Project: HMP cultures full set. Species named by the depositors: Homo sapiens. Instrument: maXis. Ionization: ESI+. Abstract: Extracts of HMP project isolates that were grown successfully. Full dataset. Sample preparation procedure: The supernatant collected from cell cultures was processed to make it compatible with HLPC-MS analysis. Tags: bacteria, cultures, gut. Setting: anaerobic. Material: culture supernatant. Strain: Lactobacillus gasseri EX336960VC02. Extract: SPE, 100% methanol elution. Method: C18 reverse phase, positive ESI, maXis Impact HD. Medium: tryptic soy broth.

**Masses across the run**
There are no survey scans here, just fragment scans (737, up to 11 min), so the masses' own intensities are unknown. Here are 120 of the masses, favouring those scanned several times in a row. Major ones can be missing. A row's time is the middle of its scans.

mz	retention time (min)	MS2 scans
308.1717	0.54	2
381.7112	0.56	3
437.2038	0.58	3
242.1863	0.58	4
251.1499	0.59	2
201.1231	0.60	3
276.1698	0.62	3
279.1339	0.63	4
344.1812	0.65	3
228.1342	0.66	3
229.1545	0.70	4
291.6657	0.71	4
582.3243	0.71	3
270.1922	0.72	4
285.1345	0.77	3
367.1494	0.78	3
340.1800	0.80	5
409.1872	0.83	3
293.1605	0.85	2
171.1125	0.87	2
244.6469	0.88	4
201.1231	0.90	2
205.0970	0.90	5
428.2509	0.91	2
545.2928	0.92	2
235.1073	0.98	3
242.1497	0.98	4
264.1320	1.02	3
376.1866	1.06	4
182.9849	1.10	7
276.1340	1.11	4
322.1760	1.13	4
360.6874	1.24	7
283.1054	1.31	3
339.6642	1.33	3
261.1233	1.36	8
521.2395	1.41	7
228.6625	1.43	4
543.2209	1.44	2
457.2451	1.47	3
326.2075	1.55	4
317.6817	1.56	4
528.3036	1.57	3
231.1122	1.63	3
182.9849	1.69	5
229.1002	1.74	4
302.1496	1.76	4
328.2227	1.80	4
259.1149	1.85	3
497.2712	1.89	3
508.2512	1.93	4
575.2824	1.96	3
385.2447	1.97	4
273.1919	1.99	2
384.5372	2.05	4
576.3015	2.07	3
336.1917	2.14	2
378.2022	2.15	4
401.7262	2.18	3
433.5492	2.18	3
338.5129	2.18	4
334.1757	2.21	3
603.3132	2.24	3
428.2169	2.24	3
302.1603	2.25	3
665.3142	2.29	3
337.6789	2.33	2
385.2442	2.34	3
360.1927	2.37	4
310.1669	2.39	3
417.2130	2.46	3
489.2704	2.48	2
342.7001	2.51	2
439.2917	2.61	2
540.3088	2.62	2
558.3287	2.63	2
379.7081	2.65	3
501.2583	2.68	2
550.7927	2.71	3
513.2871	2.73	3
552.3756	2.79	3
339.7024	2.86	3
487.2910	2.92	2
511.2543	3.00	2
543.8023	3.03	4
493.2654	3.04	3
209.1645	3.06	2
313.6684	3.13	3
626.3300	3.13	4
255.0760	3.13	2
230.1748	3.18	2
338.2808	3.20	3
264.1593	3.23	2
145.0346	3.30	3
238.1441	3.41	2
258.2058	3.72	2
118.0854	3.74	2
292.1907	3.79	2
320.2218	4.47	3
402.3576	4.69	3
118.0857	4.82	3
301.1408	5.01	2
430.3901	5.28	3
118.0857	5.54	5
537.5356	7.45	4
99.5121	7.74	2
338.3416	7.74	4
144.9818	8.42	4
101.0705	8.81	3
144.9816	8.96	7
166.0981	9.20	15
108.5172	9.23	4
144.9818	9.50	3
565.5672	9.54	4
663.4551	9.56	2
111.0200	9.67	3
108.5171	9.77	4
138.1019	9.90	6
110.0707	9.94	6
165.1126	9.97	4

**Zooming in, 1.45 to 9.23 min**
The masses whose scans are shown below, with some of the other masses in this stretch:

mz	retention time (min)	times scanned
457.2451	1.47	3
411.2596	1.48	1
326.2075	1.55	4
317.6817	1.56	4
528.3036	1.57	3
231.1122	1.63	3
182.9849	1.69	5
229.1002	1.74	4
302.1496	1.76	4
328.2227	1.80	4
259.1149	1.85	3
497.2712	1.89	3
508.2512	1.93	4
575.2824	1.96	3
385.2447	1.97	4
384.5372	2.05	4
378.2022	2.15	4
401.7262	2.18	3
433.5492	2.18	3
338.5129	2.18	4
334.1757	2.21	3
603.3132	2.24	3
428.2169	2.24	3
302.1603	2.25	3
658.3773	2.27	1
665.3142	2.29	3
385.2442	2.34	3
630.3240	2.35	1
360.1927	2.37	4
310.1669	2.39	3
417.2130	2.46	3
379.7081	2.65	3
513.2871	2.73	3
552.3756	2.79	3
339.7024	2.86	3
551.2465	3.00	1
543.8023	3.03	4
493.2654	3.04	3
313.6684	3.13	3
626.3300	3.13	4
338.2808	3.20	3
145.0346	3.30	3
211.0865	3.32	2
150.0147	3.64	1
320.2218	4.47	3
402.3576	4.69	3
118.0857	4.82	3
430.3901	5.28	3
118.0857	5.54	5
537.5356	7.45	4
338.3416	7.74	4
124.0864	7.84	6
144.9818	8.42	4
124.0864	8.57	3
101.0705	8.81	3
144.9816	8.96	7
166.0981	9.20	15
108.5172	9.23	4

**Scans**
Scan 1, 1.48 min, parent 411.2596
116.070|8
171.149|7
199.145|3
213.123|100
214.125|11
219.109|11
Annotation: Likely CC(C)C(N)C(=O)NC(C(=O)N1CCCC1C(=O)N1CCCC1C(=O)O)C(C)C or a close isomer (C20H34N4O5, [M+H]+). Confidence 0.77.
Assigned peaks: m/z 219.109 C7H15N4O4+ loss of C13H20O; m/z 213.123 C10H17N2O3+ loss of C10H18N2O2; m/z 171.149 C9H19N2O+; m/z 116.070 C5H10NO2+

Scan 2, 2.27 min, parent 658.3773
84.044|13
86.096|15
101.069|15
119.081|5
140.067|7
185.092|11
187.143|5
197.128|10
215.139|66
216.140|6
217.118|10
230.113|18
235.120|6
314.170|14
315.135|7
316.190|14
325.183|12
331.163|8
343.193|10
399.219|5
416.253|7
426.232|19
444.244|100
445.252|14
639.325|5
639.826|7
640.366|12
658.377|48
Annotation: Best ion formula, uncertain: C29H52N7O10+. A better scan would help confirm this. Confidence 0.82.
Assigned peaks: m/z 658.377 precursor; m/z 640.366 C29H50N7O9+ loss of H2O; m/z 444.244 C19H34N5O7+; m/z 416.253 C23H34N3O4+; m/z 316.190 C19H26NO3+; m/z 215.139 C10H19N2O3+; m/z 197.128 C10H17N2O2+; m/z 187.143 C9H19N2O2+; m/z 185.092 C8H13N2O3+; m/z 119.081 C4H11N2O2+; m/z 86.096 C5H12N+; m/z 84.044 C4H6NO+

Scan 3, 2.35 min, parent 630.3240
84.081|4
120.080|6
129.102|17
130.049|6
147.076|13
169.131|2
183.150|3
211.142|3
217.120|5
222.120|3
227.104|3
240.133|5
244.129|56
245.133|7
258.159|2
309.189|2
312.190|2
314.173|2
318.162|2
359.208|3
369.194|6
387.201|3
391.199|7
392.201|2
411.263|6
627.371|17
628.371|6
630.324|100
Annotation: Ion C30H44N7O8+, likely [M+H]+ of C30H43N7O8; structure open. A better scan would help confirm this. Confidence 0.87.
Assigned peaks: m/z 630.324 precursor; m/z 411.263 C25H35N2O3+; m/z 369.194 C20H25N4O3+; m/z 240.133 C11H18N3O3+; m/z 227.104 C11H11N6+; m/z 211.142 C11H19N2O2+; m/z 183.150 C10H19N2O+; m/z 147.076 C5H11N2O3+; m/z 130.049 C5H8NO3+; m/z 129.102 C6H13N2O+; m/z 120.080 C8H10N+; m/z 84.081 C5H10N+
Structure candidates for C30H43N7O8 [M+H]+, most likely first: NCCCCC(NC(=O)C1CCC(=O)N1)C(=O)NC(Cc1ccccc1)C(=O)N1CCCC1C(=O)NC(CCC(N)=O)C(=O)O (in silico) 0.17; not listed 0.83

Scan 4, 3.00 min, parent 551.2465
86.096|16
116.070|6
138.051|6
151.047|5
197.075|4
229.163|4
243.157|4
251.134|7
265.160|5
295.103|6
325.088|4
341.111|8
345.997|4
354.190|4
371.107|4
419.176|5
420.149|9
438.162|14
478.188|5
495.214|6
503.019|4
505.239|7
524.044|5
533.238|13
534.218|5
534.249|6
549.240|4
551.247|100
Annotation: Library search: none. No formula scored well. Neutral losses: NH3 to 534.218, CH2O2 to 505.239. By mass alone: 116.070 C5H10NO2+, 86.096 C5H12N+.

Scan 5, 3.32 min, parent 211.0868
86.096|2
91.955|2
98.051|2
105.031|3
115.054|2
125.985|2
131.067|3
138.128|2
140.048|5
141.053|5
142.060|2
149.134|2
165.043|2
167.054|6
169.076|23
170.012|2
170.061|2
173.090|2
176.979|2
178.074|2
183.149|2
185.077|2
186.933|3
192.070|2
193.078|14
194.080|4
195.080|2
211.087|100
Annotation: Ion C13H11N2O+, likely [M+H]+ of C13H10N2O; structure open.

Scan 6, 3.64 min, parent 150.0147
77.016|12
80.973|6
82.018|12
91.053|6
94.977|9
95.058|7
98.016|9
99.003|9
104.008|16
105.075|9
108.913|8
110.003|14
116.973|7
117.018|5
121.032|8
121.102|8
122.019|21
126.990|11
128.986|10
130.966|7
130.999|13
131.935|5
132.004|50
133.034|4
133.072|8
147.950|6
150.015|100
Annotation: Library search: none. No formula scored well. Neutral losses: H2O to 132.004, CO to 122.019, CH2O2 to 104.008.

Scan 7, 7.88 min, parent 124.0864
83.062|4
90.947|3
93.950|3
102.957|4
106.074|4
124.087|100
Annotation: Ion formula C6H10N3+; adduct and structure open. A better scan would help confirm this.

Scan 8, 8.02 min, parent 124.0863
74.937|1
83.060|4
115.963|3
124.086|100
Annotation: Best ion formula, uncertain: C6H10N3+.

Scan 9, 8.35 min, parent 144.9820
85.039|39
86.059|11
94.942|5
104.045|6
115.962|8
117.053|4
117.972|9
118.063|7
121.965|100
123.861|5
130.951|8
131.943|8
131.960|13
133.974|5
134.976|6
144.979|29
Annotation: Best ion formula, uncertain: C5H2N2NaS+. Some main peaks are unassigned, so the spectrum may be mixed.

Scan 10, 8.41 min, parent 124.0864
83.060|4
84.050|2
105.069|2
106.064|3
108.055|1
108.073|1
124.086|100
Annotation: Best ion formula, uncertain: C6H10N3+.

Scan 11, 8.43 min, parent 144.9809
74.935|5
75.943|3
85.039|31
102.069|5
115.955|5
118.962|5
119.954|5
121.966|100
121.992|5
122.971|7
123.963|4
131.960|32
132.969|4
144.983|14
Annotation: Best ion formula, uncertain: C2H7ClO3P+. A better scan would help confirm this. Some main peaks are unassigned, so the spectrum may be mixed.

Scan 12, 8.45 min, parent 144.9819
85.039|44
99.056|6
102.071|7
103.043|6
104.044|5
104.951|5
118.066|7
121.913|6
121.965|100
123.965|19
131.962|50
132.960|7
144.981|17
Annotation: Best ion formula, uncertain: C5H2N2NaS+. A better scan would help confirm this. Some main peaks are unassigned, so the spectrum may be mixed.

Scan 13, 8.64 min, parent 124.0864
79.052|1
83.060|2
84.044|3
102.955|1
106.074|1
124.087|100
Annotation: Ion formula C6H10N3+; adduct and structure open. A better scan would help confirm this.

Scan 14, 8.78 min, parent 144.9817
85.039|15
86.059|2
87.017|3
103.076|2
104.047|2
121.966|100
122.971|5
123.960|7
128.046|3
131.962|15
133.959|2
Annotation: Reads as inorganic or metal-containing ion. Confidence 0.80.

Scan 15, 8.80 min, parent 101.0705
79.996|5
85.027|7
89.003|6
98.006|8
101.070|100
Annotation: Best ion formula, uncertain: C4H9N2O+.

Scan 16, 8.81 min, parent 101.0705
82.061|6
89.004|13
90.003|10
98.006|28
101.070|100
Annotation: Best ion formula, uncertain: C4H9N2O+. A better scan would help confirm this.

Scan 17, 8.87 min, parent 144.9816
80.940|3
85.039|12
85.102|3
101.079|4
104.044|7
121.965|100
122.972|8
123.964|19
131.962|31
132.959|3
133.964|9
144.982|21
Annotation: Reads as inorganic or metal-containing ion. Confidence 0.80.

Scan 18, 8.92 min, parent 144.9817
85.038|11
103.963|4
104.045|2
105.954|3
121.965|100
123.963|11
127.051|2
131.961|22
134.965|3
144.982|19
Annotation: Reads as inorganic or metal-containing ion. Confidence 0.80.

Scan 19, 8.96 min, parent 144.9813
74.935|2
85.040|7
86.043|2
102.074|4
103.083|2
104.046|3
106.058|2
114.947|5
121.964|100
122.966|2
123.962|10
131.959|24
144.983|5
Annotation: Reads as inorganic or metal-containing ion. Confidence 0.80.

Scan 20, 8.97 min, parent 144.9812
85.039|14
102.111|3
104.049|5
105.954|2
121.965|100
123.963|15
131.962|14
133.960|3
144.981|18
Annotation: Reads as inorganic or metal-containing ion. Confidence 0.80.

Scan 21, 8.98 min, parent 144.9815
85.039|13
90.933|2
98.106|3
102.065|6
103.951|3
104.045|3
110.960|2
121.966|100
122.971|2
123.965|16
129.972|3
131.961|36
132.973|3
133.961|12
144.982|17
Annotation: Reads as inorganic or metal-containing ion. Confidence 0.80.

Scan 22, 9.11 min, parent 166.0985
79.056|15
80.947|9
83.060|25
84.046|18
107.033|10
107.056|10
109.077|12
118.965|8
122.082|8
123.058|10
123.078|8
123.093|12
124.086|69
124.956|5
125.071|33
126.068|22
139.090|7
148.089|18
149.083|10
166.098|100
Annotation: Best ion formula, uncertain: C8H12N3O+. A better scan would help confirm this.

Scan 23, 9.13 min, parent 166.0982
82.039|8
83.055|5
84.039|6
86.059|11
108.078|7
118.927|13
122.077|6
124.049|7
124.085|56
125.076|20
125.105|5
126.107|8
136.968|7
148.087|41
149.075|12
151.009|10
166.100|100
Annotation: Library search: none. No formula scored well. Neutral losses: H2O to 148.087. By mass alone: 86.059 C4H8NO+, 82.039 C3H4N3+.

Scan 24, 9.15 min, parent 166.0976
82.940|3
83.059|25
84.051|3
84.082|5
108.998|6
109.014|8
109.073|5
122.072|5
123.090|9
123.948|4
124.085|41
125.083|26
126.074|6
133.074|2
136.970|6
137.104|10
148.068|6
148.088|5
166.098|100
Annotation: Best ion formula, uncertain: C8H12N3O+.

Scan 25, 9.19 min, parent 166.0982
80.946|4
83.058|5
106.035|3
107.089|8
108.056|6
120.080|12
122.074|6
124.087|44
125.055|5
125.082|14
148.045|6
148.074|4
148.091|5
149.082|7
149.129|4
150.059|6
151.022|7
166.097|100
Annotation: Ion formula C8H12N3O+; adduct and structure open. A better scan would help confirm this.

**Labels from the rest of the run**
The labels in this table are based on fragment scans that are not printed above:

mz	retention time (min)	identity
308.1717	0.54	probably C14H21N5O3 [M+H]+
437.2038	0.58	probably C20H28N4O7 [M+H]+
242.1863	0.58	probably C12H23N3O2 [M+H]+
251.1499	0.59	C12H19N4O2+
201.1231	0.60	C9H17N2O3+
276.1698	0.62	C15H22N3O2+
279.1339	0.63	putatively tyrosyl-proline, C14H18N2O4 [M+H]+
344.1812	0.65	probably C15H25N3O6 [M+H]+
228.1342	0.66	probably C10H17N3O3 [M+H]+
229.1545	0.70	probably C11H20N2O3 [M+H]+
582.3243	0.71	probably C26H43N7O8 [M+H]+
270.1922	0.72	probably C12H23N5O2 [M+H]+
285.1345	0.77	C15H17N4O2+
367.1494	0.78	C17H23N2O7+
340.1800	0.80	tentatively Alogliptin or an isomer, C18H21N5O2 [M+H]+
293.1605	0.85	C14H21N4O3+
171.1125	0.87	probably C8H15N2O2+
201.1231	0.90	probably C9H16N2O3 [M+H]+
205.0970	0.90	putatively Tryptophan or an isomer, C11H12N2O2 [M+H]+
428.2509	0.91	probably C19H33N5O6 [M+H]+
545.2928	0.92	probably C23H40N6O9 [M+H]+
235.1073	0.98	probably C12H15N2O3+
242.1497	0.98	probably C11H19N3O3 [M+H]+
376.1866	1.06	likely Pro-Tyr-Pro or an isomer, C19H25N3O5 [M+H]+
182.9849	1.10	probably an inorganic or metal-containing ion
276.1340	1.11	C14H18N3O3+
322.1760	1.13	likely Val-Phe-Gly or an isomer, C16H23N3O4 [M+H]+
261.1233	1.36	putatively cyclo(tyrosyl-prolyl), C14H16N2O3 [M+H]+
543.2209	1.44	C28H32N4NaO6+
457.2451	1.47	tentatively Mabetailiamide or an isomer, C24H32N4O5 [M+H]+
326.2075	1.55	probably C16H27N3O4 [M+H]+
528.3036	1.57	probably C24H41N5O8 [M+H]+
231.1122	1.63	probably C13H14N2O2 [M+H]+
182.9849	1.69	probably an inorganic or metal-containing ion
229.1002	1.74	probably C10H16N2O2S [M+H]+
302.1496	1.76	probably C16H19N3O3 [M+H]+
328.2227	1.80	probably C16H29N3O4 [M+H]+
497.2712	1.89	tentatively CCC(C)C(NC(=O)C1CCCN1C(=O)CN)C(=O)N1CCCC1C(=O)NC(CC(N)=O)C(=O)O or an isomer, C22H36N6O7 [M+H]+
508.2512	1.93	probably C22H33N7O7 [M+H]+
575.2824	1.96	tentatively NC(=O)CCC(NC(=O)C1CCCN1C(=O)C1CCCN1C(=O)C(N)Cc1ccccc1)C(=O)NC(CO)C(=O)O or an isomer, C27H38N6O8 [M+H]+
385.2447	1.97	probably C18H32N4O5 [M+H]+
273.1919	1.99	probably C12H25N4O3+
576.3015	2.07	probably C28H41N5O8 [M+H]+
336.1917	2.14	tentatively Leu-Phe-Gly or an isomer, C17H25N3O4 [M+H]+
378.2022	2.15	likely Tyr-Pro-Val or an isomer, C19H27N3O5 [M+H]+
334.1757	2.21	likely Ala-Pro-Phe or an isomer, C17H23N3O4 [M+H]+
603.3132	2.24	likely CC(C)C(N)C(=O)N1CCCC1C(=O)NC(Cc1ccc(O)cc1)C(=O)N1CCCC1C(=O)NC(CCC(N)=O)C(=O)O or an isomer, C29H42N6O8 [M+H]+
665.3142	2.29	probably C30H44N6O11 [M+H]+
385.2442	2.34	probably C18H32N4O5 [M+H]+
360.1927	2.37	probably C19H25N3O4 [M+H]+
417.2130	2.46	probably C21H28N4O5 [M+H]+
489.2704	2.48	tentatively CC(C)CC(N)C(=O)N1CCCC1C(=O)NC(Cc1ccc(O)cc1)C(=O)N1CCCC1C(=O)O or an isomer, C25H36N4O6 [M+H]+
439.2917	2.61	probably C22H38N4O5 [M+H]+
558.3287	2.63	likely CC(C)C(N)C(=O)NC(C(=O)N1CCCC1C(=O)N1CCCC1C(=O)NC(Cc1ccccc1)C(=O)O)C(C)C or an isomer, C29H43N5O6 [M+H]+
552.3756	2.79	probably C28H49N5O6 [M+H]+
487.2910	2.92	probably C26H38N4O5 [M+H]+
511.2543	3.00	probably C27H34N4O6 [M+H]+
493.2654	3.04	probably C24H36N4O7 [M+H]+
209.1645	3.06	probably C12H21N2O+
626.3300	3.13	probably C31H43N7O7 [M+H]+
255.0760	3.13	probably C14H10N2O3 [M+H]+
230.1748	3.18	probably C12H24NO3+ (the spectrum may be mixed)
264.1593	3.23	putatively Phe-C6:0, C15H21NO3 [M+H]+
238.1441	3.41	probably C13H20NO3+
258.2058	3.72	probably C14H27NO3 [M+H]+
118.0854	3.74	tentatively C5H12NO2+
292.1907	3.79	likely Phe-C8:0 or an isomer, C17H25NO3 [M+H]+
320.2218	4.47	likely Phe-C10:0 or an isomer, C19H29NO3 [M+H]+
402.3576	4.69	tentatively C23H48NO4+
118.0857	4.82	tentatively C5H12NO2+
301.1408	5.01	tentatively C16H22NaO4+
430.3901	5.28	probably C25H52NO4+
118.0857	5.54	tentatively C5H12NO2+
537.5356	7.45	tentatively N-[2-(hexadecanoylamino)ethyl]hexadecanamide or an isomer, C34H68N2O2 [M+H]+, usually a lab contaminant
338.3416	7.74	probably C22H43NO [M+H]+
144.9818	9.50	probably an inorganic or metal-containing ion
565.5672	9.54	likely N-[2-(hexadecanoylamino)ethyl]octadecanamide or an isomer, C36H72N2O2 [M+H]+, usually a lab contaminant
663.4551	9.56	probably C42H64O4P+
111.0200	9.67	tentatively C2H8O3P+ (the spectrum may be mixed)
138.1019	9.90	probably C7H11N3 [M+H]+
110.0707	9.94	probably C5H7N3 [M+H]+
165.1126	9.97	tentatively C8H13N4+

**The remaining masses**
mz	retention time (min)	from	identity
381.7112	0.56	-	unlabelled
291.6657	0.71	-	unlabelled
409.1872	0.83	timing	probably [2M+H]+ of the molecule that gives 205.0970 (putatively Tryptophan or an isomer)
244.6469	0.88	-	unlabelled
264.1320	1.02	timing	probably [M+Na]+ of the molecule that gives 242.1497 (C11H19N3O3)
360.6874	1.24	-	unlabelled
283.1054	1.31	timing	probably [M+Na]+ of the molecule that gives 261.1233 (putatively cyclo(tyrosyl-prolyl))
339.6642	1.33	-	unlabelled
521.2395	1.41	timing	probably [2M+H]+ of the molecule that gives 261.1233 (putatively cyclo(tyrosyl-prolyl))
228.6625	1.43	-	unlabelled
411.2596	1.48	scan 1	likely CC(C)C(N)C(=O)NC(C(=O)N1CCCC1C(=O)N1CCCC1C(=O)O)C(C)C or an isomer, C20H34N4O5 [M+H]+
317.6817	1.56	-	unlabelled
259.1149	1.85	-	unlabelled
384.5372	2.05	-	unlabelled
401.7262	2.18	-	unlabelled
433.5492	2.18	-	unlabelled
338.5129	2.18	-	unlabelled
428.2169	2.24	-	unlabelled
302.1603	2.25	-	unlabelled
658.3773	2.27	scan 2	tentatively C29H52N7O10+
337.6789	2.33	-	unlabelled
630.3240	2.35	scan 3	probably C30H43N7O8 [M+H]+
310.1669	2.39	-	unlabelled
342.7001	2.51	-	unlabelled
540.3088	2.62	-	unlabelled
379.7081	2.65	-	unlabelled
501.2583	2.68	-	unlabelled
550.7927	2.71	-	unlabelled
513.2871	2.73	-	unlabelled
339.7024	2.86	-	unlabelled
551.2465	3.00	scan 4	unlabelled
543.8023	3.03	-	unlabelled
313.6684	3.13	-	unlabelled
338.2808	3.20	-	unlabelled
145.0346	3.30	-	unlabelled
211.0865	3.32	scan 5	probably C13H10N2O [M+H]+
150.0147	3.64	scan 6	unlabelled
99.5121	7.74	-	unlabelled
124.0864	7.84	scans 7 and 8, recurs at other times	probably C6H10N3+ (perhaps background, or a peak's tail)
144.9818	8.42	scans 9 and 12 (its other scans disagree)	tentatively C5H2N2NaS+ (the spectrum may be mixed)
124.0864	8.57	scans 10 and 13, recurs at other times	tentatively C6H10N3+ (perhaps background, or a peak's tail)
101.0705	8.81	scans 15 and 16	tentatively C4H9N2O+
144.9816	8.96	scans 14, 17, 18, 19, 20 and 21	probably an inorganic or metal-containing ion
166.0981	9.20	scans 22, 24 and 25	tentatively C8H12N3O+
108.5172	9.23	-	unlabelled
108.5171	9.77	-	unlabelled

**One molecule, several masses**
- At 0.90 min, 2 masses probably come from one molecule, putatively Tryptophan or an isomer (C11H12N2O2): 205.0970 [M+H]+ and 409.1872 [2M+H]+.
- At 0.98 min, 2 masses probably come from one molecule, C11H19N3O3: 242.1497 [M+H]+ and 264.1320 [M+Na]+.
- At 1.36 min, 3 masses probably come from one molecule, putatively cyclo(tyrosyl-prolyl) (C14H16N2O3): 261.1233 [M+H]+, 283.1054 [M+Na]+ and 521.2395 [2M+H]+.